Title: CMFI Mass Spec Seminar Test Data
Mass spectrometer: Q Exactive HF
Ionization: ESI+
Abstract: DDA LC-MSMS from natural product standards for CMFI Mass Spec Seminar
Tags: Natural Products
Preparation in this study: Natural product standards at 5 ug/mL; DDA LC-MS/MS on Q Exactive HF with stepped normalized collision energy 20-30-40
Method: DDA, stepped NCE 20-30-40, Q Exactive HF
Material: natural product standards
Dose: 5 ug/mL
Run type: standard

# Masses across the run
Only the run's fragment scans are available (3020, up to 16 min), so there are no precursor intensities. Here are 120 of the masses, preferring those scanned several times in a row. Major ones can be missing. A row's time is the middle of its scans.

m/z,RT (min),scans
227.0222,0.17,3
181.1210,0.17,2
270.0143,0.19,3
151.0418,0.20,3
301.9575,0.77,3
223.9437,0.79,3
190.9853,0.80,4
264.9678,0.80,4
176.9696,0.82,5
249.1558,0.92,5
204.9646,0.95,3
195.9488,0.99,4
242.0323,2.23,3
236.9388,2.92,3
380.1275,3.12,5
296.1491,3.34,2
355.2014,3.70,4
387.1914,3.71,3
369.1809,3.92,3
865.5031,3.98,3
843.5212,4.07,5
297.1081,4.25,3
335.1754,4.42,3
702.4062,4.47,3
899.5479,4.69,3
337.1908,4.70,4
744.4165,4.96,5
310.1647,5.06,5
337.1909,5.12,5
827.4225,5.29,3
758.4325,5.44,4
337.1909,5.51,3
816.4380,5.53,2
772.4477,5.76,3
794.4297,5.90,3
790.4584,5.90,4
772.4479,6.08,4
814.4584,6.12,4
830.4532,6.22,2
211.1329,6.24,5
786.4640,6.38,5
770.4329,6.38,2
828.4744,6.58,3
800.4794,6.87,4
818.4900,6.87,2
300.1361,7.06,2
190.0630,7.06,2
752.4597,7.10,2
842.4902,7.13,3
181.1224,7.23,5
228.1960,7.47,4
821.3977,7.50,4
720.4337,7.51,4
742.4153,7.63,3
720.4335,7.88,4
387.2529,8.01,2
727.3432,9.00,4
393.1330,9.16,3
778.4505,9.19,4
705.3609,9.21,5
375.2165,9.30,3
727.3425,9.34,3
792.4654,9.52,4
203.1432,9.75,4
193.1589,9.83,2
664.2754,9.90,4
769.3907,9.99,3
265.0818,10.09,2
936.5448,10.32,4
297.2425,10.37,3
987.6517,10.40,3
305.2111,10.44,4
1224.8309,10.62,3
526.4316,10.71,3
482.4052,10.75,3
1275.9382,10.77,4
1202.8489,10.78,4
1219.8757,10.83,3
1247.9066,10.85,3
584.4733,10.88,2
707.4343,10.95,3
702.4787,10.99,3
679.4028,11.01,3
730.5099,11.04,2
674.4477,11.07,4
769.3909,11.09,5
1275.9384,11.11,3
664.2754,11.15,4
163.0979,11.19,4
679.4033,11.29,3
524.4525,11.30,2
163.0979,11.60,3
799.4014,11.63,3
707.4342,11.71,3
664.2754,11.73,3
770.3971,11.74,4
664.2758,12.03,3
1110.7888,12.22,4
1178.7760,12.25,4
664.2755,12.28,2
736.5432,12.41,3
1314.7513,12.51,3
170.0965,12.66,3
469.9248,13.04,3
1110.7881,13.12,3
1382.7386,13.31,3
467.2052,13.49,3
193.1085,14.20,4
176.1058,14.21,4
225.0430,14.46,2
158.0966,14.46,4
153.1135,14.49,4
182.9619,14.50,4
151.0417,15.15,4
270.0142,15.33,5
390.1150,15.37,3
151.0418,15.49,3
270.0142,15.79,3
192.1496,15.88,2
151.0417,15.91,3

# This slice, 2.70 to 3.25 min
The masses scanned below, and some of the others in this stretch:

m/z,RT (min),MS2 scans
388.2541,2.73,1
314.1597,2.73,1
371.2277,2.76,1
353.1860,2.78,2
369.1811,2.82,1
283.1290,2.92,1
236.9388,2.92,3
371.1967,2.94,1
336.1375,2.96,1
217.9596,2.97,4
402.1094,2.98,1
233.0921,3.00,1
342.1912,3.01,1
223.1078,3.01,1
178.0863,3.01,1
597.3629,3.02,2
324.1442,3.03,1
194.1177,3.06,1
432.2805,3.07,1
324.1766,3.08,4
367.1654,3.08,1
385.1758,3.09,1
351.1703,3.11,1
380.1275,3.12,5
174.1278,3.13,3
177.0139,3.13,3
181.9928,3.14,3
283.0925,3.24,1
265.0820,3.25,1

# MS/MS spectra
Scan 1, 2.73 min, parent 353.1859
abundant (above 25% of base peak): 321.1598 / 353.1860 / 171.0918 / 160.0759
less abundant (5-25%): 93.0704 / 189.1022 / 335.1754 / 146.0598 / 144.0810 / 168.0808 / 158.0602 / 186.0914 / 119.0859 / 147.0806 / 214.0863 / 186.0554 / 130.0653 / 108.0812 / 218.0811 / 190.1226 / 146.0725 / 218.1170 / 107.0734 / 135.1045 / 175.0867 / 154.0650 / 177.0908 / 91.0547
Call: Ion C21H25N2O3+, likely [M+H]+ of C21H24N2O3; structure open. (p = 0.94).
Peak assignments:
m/z 353.1860 precursor
m/z 335.1754 C21H23N2O2+ (H2O lost)
m/z 321.1598 C20H21N2O2+ (CH4O lost)
m/z 218.1170 C13H16NO2+ (C8H9NO lost)
m/z 218.0811 C12H12NO3+ (C9H13N lost)
m/z 214.0863 C13H12NO2+ (C8H13NO lost)
m/z 190.1226 C12H16NO+ (C9H9NO2 lost)
m/z 189.1022 C11H13N2O+ (C10H12O2 lost)
m/z 186.0914 C12H12NO+ (C9H13NO2 lost)
m/z 186.0554 C11H8NO2+ (C10H17NO lost)
m/z 177.0908 C11H13O2+ (C10H12N2O lost)
m/z 175.0867 C10H11N2O+ (C11H14O2 lost)
m/z 171.0918 C11H11N2+ (C10H14O3 lost)
m/z 168.0808 C12H10N+ (C9H15NO3 lost)
m/z 160.0759 C10H10NO+ (C11H15NO2 lost)
m/z 158.0602 C10H8NO+ (C11H17NO2 lost)
m/z 154.0650 C11H8N+ (C10H17NO3 lost)
m/z 147.0806 C10H11O+
m/z 146.0598 C9H8NO+
m/z 144.0810 C10H10N+
m/z 130.0653 C9H8N+
m/z 119.0859 C9H11+
m/z 108.0812 C7H10N+
m/z 93.0704 C7H9+
m/z 91.0547 C7H7+
Possible structures for C21H24N2O3 [M+H]+ (probability):
CCC1=CC2CN3CCC4(O)C(=Nc5ccccc54)C(C(=O)OC)(C2)C13 0.11
CCC1=CC2CN3CCc4c([nH]c5ccc(O)cc45)C(C(=O)OC)(C2)C13 0.05
1,2-didehydro-3-hydroxy-2,3-dihydrotabersonine, CCC12C=CCN3CCC4(C(=Nc5ccccc54)C(O)(C(=O)OC)C1)C32 0.03
not listed 0.81

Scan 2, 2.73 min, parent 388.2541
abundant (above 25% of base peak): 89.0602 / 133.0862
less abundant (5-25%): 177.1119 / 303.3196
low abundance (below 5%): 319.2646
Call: Octaethylene glycol, OCCOCCOCCOCCOCCOCCOCCOCCO; C16H34O9, [M+NH4]+. No standard was run. (p = 0.91). Class: Organooxygen compounds.
Peak assignments:
m/z 177.1119 C8H17O4+ (piece *CCOCCOCCOCCO)
m/z 133.0862 C6H13O3+ (piece *CCOCCOCCO)
m/z 89.0602 C4H9O2+ (piece *CCOCCO)
Possible structures for C16H34O9 [M+NH4]+ (probability):
Octaethylene glycol, OCCOCCOCCOCCOCCOCCOCCOCCO 0.91
not listed 0.09

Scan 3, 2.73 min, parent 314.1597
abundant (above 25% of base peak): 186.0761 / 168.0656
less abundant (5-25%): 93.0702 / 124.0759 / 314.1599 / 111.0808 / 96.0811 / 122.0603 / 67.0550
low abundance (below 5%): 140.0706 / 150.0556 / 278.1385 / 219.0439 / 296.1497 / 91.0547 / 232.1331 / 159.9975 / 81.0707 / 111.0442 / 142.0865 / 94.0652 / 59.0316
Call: Ion C15H24NO6+, likely [M+H]+ of C15H23NO6; structure open. (p = 0.98).
Peak assignments:
m/z 314.1599 precursor
m/z 278.1385 C15H20NO4+ (2 H2O lost)
m/z 186.0761 C8H12NO4+ (C7H12O2 lost)
m/z 168.0656 C8H10NO3+ (C7H14O3 lost)
m/z 150.0556 C8H8NO2+ (C7H16O4 lost)
m/z 140.0706 C7H10NO2+ (C8H14O4 lost)
m/z 124.0759 C7H10NO+ (C8H14O5 lost)
m/z 122.0603 C7H8NO+ (C8H16O5 lost)
m/z 111.0808 C7H11O+
m/z 96.0811 C6H10N+
m/z 93.0702 C7H9+
m/z 67.0550 C5H7+
Possible structures for C15H23NO6 [M+H]+ (probability):
CC1(O)C(CCO)C(=O)NC1(C(=O)O)C(O)C1C=CCCC1 0.44
not listed 0.56

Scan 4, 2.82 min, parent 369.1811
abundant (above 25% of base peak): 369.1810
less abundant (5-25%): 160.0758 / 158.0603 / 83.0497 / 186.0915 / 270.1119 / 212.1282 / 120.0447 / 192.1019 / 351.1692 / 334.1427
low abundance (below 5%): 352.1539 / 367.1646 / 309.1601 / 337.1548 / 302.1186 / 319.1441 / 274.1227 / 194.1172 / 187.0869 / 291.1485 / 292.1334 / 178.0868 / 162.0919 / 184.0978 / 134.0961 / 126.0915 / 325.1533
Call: Ion C21H25N2O4+, likely [M+H]+ of C21H24N2O4; structure open. (p = 0.96).
Peak assignments:
m/z 369.1810 precursor
m/z 352.1539 C21H22NO4+ (NH3 lost)
m/z 337.1548 C20H21N2O3+ (CH4O lost)
m/z 319.1441 C20H19N2O2+
m/z 309.1601 C19H21N2O2+ (C2H4O2 lost)
m/z 302.1186 C20H16NO2+
m/z 292.1334 C19H18NO2+ (C2H7NO2 lost)
m/z 274.1227 C19H16NO+
m/z 270.1119 C16H16NO3+ (C5H9NO lost)
m/z 212.1282 C11H18NO3+ (C10H7NO lost)
m/z 194.1172 C11H16NO2+ (C10H9NO2 lost)
m/z 192.1019 C11H14NO2+ (C10H11NO2 lost)
m/z 187.0869 C11H11N2O+ (C10H14O3 lost)
m/z 186.0915 C12H12NO+ (C9H13NO3 lost)
m/z 184.0978 C9H14NO3+ (C12H11NO lost)
m/z 178.0868 C10H12NO2+ (C11H13NO2 lost)
m/z 162.0919 C10H12NO+
m/z 160.0758 C10H10NO+
m/z 158.0603 C10H8NO+
m/z 134.0961 C9H12N+
m/z 126.0915 C7H12NO+
m/z 120.0447 C7H6NO+
m/z 83.0497 C5H7O+
Possible structures for C21H24N2O4 [M+H]+ (probability):
COC(=O)C1C(O)CCC2CN3Cc4c([nH]c5ccccc5c4=O)C3CC21 0.35
COC(=O)C1=COC(C)C2CN3CCC4(Nc5ccccc5C4=O)C3CC12 0.04
not listed 0.61

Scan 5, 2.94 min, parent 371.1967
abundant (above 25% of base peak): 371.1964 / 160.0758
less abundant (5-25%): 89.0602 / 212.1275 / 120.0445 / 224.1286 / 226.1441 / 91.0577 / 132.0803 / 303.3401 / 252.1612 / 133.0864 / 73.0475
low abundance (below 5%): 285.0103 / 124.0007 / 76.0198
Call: Ion C21H27N2O4+, likely [M+H]+ of C21H26N2O4; structure open. (p = 0.98).
Peak assignments:
m/z 371.1964 precursor
m/z 226.1441 C12H20NO3+ (C9H7NO lost)
m/z 224.1286 C12H18NO3+ (C9H9NO lost)
m/z 212.1275 C11H18NO3+ (C10H9NO lost)
m/z 160.0758 C10H10NO+
m/z 132.0803 C9H10N+
m/z 120.0445 C7H6NO+
Possible structures for C21H26N2O4 [M+H]+ (probability):
COC(=O)C1C(O)CCC2CN3CCC4(O)C(=Nc5ccccc54)C3CC21 0.17
COC(=O)C1C(O)CCC2CN3CCC4(Nc5ccccc5C4=O)C3CC21 0.11
CCC1CN2CCC3(O)C(=Nc4ccccc43)C2CC1C(=COC)C(=O)O 0.06
COC(=O)C1C(O)CCC2CN3CCc4c(n(O)c5ccccc45)C3CC21 0.03
not listed 0.63

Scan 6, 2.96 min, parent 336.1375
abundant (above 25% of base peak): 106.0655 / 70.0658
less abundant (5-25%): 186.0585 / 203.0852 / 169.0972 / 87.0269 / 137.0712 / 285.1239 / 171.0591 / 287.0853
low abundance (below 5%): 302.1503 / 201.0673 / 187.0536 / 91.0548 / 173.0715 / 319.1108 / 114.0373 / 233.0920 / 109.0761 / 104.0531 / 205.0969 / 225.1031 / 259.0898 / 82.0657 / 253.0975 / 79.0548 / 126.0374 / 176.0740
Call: Ion C16H22N3O3S+, likely [M+H]+ of C16H21N3O3S; structure open. (p = 0.91).
Peak assignments:
m/z 319.1108 C16H19N2O3S+ (NH3 lost)
m/z 302.1503 C16H20N3O3+ (H2S lost)
m/z 287.0853 C15H15N2O2S+
m/z 285.1239 C16H17N2O3+
m/z 203.0852 C8H15N2O2S+ (C8H7NO lost)
m/z 186.0585 C8H12NO2S+ (C8H10N2O lost)
m/z 173.0715 C10H9N2O+ (C6H13NO2S lost)
m/z 171.0591 C7H11N2OS+ (C9H11NO2 lost)
m/z 169.0972 C8H13N2O2+ (C8H9NOS lost)
m/z 137.0712 C7H9N2O+ (C9H13NO2S lost)
m/z 106.0655 C7H8N+
m/z 91.0548 C7H7+
m/z 87.0269 C4H7S+
m/z 70.0658 C4H8N+

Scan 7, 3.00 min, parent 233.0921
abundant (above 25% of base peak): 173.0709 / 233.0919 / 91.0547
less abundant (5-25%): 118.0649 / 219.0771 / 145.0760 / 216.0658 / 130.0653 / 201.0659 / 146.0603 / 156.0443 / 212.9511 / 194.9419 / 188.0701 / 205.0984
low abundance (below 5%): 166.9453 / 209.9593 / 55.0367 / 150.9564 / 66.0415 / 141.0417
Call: Ion formula C12H13N2O3+; adduct and structure open. (p = 0.99). Class: Carboxylic acids and derivatives.
Peak assignments:
m/z 233.0919 precursor
m/z 219.0771 C11H11N2O3+ (CH2 lost)
m/z 216.0658 C12H10NO3+ (NH3 lost)
m/z 201.0659 C11H9N2O2+ (CH4O lost)
m/z 188.0701 C11H10NO2+ (CH3NO lost)
m/z 173.0709 C10H9N2O+ (C2H4O2 lost)
m/z 156.0443 C10H6NO+ (C2H7NO2 lost)
m/z 146.0603 C9H8NO+ (C3H5NO2 lost)
m/z 145.0760 C9H9N2+ (C3H4O3 lost)
m/z 130.0653 C9H8N+ (C3H5NO3 lost)
m/z 118.0649 C8H8N+ (C4H5NO3 lost)
m/z 91.0547 C7H7+ (C5H6N2O3 lost)

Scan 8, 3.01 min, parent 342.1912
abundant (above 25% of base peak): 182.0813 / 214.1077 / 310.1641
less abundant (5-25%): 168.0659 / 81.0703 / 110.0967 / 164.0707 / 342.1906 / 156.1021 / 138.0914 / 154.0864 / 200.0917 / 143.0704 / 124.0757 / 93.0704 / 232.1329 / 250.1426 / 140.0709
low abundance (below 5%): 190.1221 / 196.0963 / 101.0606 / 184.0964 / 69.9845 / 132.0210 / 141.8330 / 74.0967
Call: [M+H]+ of C17H27NO6; a weak lead is COC(=O)C1(C(O)C2C=CCCC2)N(C)C(=O)C(CCO)C1(C)O or something close to it. (p = 0.51).
Peak assignments:
m/z 342.1906 precursor
m/z 232.1329 C14H18NO2+
m/z 214.1077 C10H16NO4+ (C7H12O2 lost)
m/z 200.0917 C9H14NO4+ (C8H14O2 lost)
m/z 196.0963 C10H14NO3+ (C7H14O3 lost)
m/z 190.1221 C12H16NO+ (C5H12O5 lost)
m/z 182.0813 C9H12NO3+ (C8H16O3 lost)
m/z 168.0659 C8H10NO3+ (C9H18O3 lost)
m/z 164.0707 C9H10NO2+ (C8H18O4 lost)
m/z 156.1021 C8H14NO2+ (C9H14O4 lost)
m/z 154.0864 C8H12NO2+ (C9H16O4 lost)
m/z 143.0704 C7H11O3+ (C10H17NO3 lost)
m/z 140.0709 C7H10NO2+
m/z 138.0914 C8H12NO+
m/z 124.0757 C7H10NO+
m/z 110.0967 C7H12N+
m/z 101.0606 C5H9O2+
m/z 93.0704 C7H9+
m/z 81.0703 C6H9+
Possible structures for C17H27NO6 [M+H]+ (probability):
COC(=O)C1(C(O)C2C=CCCC2)N(C)C(=O)C(CCO)C1(C)O 0.26
not listed 0.74

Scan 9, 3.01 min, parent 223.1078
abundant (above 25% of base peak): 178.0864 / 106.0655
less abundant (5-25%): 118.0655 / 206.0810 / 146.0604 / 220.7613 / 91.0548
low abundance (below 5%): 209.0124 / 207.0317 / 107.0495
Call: Ion C11H15N2O3+, likely [M+H]+ of C11H14N2O3; structure open. (p = 0.98). Class: Carboxylic acids and derivatives.
Peak assignments:
m/z 206.0810 C11H12NO3+ (NH3 lost)
m/z 178.0864 C10H12NO2+ (CH3NO lost)
m/z 146.0604 C9H8NO+ (C2H7NO2 lost)
m/z 118.0655 C8H8N+ (C3H7NO3 lost)
m/z 106.0655 C7H8N+ (C4H7NO3 lost)
m/z 91.0548 C7H7+ (C4H8N2O3 lost)

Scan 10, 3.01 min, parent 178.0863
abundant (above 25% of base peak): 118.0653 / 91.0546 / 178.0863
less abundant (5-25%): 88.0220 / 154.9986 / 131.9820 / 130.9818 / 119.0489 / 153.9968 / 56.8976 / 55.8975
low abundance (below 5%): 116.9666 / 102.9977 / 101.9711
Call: Ion formula C10H12NO2+; adduct and structure open. May be an in-source fragment. (p = 0.98).
Peak assignments:
m/z 178.0863 precursor
m/z 119.0489 C8H7O+ (C2H5NO lost)
m/z 118.0653 C8H8N+ (C2H4O2 lost)
m/z 91.0546 C7H7+ (C3H5NO2 lost)

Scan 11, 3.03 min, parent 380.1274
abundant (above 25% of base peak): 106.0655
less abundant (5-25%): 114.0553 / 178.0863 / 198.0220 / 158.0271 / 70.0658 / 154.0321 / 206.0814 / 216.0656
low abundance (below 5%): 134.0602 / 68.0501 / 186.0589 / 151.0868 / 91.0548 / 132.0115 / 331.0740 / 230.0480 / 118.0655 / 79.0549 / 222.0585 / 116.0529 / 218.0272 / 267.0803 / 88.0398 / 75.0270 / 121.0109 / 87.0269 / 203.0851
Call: Ion C17H22N3O5S+, likely [M+H]+ of C17H21N3O5S; structure open. (p = 0.97). Class: Carboxylic acids and derivatives.
Peak assignments:
m/z 206.0814 C11H12NO3+ (C6H10N2O2S lost)
m/z 198.0220 C8H8NO3S+ (C9H14N2O2 lost)
m/z 178.0863 C10H12NO2+
m/z 158.0271 C6H8NO2S+
m/z 154.0321 C7H8NOS+
m/z 134.0602 C8H8NO+
m/z 114.0553 C5H8NO2+
m/z 106.0655 C7H8N+
m/z 70.0658 C4H8N+
m/z 68.0501 C4H6N+
Possible structures for C17H21N3O5S [M+H]+ (probability):
COC(=O)C(NC(=O)C(N)c1ccccc1)C1NC(C(=O)O)=C(C)CS1 (in silico) 0.07
COC1(NC(=O)C(N)c2ccccc2)C(=O)N2C(C(=O)O)C(C)(C)SC21 0.06
not listed 0.87

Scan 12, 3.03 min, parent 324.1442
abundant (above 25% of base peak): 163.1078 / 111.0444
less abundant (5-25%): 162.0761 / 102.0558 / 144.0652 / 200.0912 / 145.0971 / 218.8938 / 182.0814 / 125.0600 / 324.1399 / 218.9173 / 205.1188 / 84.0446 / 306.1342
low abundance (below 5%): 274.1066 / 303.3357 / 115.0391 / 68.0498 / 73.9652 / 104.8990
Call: Tentative composition C16H22NO6+. (p = 0.70).
Peak assignments:
m/z 306.1342 C16H20NO5+ (H2O lost)
m/z 200.0912 C9H14NO4+ (C7H8O2 lost)
m/z 182.0814 C9H12NO3+ (C7H10O3 lost)
m/z 162.0761 C6H12NO4+ (C10H10O2 lost)
m/z 144.0652 C6H10NO3+ (C10H12O3 lost)
m/z 125.0600 C7H9O2+ (C9H13NO4 lost)
m/z 115.0391 C5H7O3+
m/z 111.0444 C6H7O2+
m/z 102.0558 C4H8NO2+
m/z 84.0446 C4H6NO+

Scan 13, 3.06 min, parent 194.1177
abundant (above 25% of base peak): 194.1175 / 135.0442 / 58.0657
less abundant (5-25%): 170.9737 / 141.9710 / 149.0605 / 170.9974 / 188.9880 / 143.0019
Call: [M]+ of C11H16NO2; a weak lead is (4-carboxyphenyl)methyl-trimethylazanium, C[N+](C)(C)Cc1ccc(C(=O)O)cc1 or something close to it. (p = 0.52).
Peak assignments:
m/z 194.1175 precursor
m/z 149.0605 C9H9O2+ (C2H7N lost)
m/z 135.0442 C8H7O2+ (C3H9N lost)
m/z 58.0657 C3H8N+ (C8H8O2 lost)
Possible structures for C11H16NO2 [M]+ (probability):
(4-carboxyphenyl)methyl-trimethylazanium, C[N+](C)(C)Cc1ccc(C(=O)O)cc1 0.33
(3-carboxyphenyl)methyl-trimethylazanium, C[N+](C)(C)Cc1cccc(C(=O)O)c1 0.06
not listed 0.61

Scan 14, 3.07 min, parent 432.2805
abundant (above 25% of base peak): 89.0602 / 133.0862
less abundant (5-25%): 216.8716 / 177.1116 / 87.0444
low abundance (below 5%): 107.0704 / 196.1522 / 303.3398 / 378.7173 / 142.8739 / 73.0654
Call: [M+NH4]+ of C18H38O10, probably Nonaethylene glycol, OCCOCCOCCOCCOCCOCCOCCOCCOCCO. (p = 0.85). Class: Organooxygen compounds.
Peak assignments:
m/z 177.1116 C8H17O4+ (piece *CCOCCOCCOCCO)
m/z 133.0862 C6H13O3+ (piece *CCOCCOCCO)
m/z 89.0602 C4H9O2+ (piece *CCOCCO)
m/z 87.0444 C4H7O2+
Possible structures for C18H38O10 [M+NH4]+ (probability):
Nonaethylene glycol, OCCOCCOCCOCCOCCOCCOCCOCCOCCO 0.85
not listed 0.15

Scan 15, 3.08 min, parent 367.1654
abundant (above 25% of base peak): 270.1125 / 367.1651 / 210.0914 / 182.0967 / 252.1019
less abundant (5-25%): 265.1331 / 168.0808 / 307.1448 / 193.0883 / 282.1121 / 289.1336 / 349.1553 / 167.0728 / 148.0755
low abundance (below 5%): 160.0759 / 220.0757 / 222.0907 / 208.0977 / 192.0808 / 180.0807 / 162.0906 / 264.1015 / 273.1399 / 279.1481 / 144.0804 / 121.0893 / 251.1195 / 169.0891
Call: Ion formula C21H23N2O4+; adduct and structure open. (p = 1.00).
Peak assignments:
m/z 367.1651 precursor
m/z 349.1553 C21H21N2O3+ (H2O lost)
m/z 307.1448 C19H19N2O2+ (C2H4O2 lost)
m/z 289.1336 C19H17N2O+ (C2H6O3 lost)
m/z 282.1121 C17H16NO3+ (C4H7NO lost)
m/z 270.1125 C16H16NO3+ (C5H7NO lost)
m/z 265.1331 C17H17N2O+ (C4H6O3 lost)
m/z 252.1019 C16H14NO2+ (C5H9NO2 lost)
m/z 222.0907 C15H12NO+ (C6H11NO3 lost)
m/z 220.0757 C15H10NO+ (C6H13NO3 lost)
m/z 210.0914 C14H12NO+ (C7H11NO3 lost)
m/z 208.0977 C11H14NO3+ (C10H9NO lost)
m/z 192.0808 C14H10N+ (C7H13NO4 lost)
m/z 182.0967 C13H12N+ (C8H11NO4 lost)
m/z 180.0807 C13H10N+ (C8H13NO4 lost)
m/z 168.0808 C12H10N+ (C9H13NO4 lost)
m/z 160.0759 C10H10NO+
m/z 148.0755 C9H10NO+

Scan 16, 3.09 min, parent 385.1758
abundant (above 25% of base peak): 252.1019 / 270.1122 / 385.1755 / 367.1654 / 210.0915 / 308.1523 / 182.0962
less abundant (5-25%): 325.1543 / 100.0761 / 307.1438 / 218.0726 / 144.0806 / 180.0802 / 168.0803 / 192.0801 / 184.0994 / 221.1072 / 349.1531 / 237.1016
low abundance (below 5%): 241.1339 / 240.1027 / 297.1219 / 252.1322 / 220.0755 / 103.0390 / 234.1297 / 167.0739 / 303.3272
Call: Ion C21H25N2O5+, likely [M+H]+ of C21H24N2O5; structure open. (p = 0.98).
Peak assignments:
m/z 385.1755 precursor
m/z 367.1654 C21H23N2O4+ (H2O lost)
m/z 325.1543 C19H21N2O3+ (C2H4O2 lost)
m/z 308.1523 C19H20N2O2+•
m/z 307.1438 C19H19N2O2+ (C2H6O3 lost)
m/z 270.1122 C16H16NO3+ (C5H9NO2 lost)
m/z 252.1019 C16H14NO2+ (C5H11NO3 lost)
m/z 241.1339 C15H17N2O+ (C6H8O4 lost)
m/z 240.1027 C15H14NO2+ (C6H11NO3 lost)
m/z 237.1016 C15H13N2O+ (C6H12O4 lost)
m/z 221.1072 C15H13N2+ (C6H12O5 lost)
m/z 218.0726 C16H10O+•
m/z 210.0915 C14H12NO+ (C7H13NO4 lost)
m/z 192.0801 C14H10N+ (C7H15NO5 lost)
m/z 182.0962 C13H12N+
m/z 180.0802 C13H10N+
m/z 168.0803 C12H10N+
m/z 144.0806 C10H10N+
m/z 100.0761 C5H10NO+

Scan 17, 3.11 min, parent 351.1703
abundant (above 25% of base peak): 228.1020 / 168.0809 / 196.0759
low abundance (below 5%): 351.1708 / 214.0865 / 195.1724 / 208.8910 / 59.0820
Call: Ion C21H23N2O3+, likely [M+H]+ of C21H22N2O3; structure open. (p = 0.91).
Peak assignments:
m/z 351.1708 precursor
m/z 228.1020 C14H14NO2+ (C7H9NO lost)
m/z 214.0865 C13H12NO2+ (C8H11NO lost)
m/z 196.0759 C13H10NO+ (C8H13NO2 lost)
m/z 168.0809 C12H10N+ (C9H13NO3 lost)

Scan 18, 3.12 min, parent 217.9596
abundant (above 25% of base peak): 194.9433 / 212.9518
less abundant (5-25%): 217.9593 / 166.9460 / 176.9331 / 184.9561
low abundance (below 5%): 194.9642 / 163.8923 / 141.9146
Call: Reads as inorganic or metal-containing ion. (p = 0.80)

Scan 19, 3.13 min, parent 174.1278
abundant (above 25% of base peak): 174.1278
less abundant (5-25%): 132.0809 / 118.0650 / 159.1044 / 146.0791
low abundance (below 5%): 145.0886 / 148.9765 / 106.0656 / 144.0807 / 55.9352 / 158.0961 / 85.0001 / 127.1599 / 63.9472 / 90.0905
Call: [M+H]+ of C12H15N, probably 2,2,4-Trimethyl-1,2-dihydroquinoline, CC1=CC(C)(C)Nc2ccccc21. (p = 0.88). Class: Quinolines and derivatives.
Peak assignments:
m/z 174.1278 precursor
m/z 159.1044 C11H13N+•
m/z 158.0961 C11H12N+ (CH4 lost)
m/z 145.0886 C10H11N+•
m/z 144.0807 C10H10N+ (C2H6 lost)
m/z 132.0809 C9H10N+ (C3H6 lost)
m/z 118.0650 C8H8N+ (C4H8 lost)
m/z 106.0656 C7H8N+ (C5H8 lost)
Possible structures for C12H15N [M+H]+ (probability):
2,2,4-Trimethyl-1,2-dihydroquinoline, CC1=CC(C)(C)Nc2ccccc21 0.88
not listed 0.12

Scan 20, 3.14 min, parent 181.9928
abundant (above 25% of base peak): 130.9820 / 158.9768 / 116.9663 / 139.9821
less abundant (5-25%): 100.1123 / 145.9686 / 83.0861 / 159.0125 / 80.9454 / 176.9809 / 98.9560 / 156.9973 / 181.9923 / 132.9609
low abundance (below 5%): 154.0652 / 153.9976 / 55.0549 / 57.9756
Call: Reads as inorganic or metal-containing ion. (p = 0.80)

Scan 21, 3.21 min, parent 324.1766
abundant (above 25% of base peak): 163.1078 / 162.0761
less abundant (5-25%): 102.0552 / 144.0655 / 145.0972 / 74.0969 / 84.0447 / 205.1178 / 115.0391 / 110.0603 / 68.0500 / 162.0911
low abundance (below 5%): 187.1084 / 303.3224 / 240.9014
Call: Ion C12H26N3O7+, likely [M+H]+ of C12H25N3O7; structure open. (p = 0.98).
Peak assignments:
m/z 205.1178 C8H17N2O4+ (C4H9NO3 lost)
m/z 187.1084 C8H15N2O3+ (C4H11NO4 lost)
m/z 163.1078 C6H15N2O3+ (C6H11NO4 lost)
m/z 162.0911 C10H12NO+
m/z 162.0761 C6H12NO4+ (C6H14N2O3 lost)
m/z 145.0972 C6H13N2O2+ (C6H13NO5 lost)
m/z 144.0655 C6H10NO3+ (C6H16N2O4 lost)
m/z 115.0391 C5H7O3+
m/z 110.0603 C6H8NO+
m/z 102.0552 C4H8NO2+
m/z 84.0447 C4H6NO+
m/z 74.0969 C4H12N+
m/z 68.0500 C4H6N+
Possible structures for C12H25N3O7 [M+H]+ (probability):
4-O-(6-Amino-6-deoxy-glucopyranosyl)-2-deoxy-streptamine, NCC1OC(OC2C(N)CC(N)C(O)C2O)C(O)C(O)C1O 0.27
Paromamine, NC1CC(N)C(OC2OC(CO)C(O)C(O)C2N)C(O)C1O 0.21
Tobramycin, fragment AB or degraded, NC1CC(N)C(OC2OC(CO)C(O)C(N)C2O)C(O)C1O 0.10
not listed 0.42

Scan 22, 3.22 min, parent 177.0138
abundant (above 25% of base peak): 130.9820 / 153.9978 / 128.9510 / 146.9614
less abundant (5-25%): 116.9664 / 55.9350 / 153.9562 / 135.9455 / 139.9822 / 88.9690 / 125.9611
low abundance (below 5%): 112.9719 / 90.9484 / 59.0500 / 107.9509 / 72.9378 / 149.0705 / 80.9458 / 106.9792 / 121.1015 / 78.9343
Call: Reads as inorganic or metal-containing ion. (p = 0.80)

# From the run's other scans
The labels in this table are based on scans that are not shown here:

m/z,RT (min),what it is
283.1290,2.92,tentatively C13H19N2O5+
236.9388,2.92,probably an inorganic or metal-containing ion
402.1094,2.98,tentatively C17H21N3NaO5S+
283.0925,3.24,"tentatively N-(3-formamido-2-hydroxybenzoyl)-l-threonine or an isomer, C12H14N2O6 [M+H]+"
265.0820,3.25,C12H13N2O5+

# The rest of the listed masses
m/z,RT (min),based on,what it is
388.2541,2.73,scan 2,"Octaethylene glycol, C16H34O9 [M+NH4]+, usually a lab contaminant"
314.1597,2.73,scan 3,probably C15H23NO6 [M+H]+
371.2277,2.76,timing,"probably [M+H]+ of the molecule that gives 388.2541 (Octaethylene glycol), usually a lab contaminant"
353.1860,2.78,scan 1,probably C21H24N2O3 [M+H]+
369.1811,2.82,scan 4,probably C21H24N2O4 [M+H]+
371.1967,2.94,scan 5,probably C21H26N2O4 [M+H]+
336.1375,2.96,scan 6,probably C16H21N3O3S [M+H]+
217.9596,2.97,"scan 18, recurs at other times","probably an inorganic or metal-containing ion (perhaps background, or a peak's tail)"
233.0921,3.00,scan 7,C12H13N2O3+
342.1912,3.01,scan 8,"tentatively COC(=O)C1(C(O)C2C=CCCC2)N(C)C(=O)C(CCO)C1(C)O or an isomer, C17H27NO6 [M+H]+"
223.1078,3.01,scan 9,probably C11H14N2O3 [M+H]+
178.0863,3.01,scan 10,probably C10H12NO2+
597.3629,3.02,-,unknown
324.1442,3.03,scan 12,tentatively C16H22NO6+
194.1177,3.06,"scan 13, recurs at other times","tentatively (4-carboxyphenyl)methyl-trimethylazanium or an isomer, C11H16NO2 [M]+, usually a lab contaminant (perhaps background, or a peak's tail)"
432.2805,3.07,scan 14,"likely Nonaethylene glycol, C18H38O10 [M+NH4]+, usually a lab contaminant"
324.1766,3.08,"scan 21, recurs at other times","probably C12H25N3O7 [M+H]+ (perhaps background, or a peak's tail)"
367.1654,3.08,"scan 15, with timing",probably [M+H-H2O]+ of the molecule that gives 385.1758 (C21H24N2O5)
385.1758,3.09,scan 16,probably C21H24N2O5 [M+H]+
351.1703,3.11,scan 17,probably C21H22N2O3 [M+H]+
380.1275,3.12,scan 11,probably C17H21N3O5S [M+H]+
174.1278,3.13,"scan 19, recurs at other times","likely 2,2,4-Trimethyl-1,2-dihydroquinoline, C12H15N [M+H]+, usually a lab contaminant (perhaps background, or a peak's tail)"
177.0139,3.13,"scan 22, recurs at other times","probably an inorganic or metal-containing ion (perhaps background, or a peak's tail)"
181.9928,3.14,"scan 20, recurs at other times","probably an inorganic or metal-containing ion (perhaps background, or a peak's tail)"

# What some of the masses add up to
- At 2.73 min, 2 masses probably come from one molecule, Octaethylene glycol (C16H34O9), usually a lab contaminant: 388.2541 [M+NH4]+ and 371.2277 [M+H]+.
- At 3.09 min, 2 masses probably come from one molecule, C21H24N2O5: 385.1758 [M+H]+ and 367.1654 [M+H-H2O]+.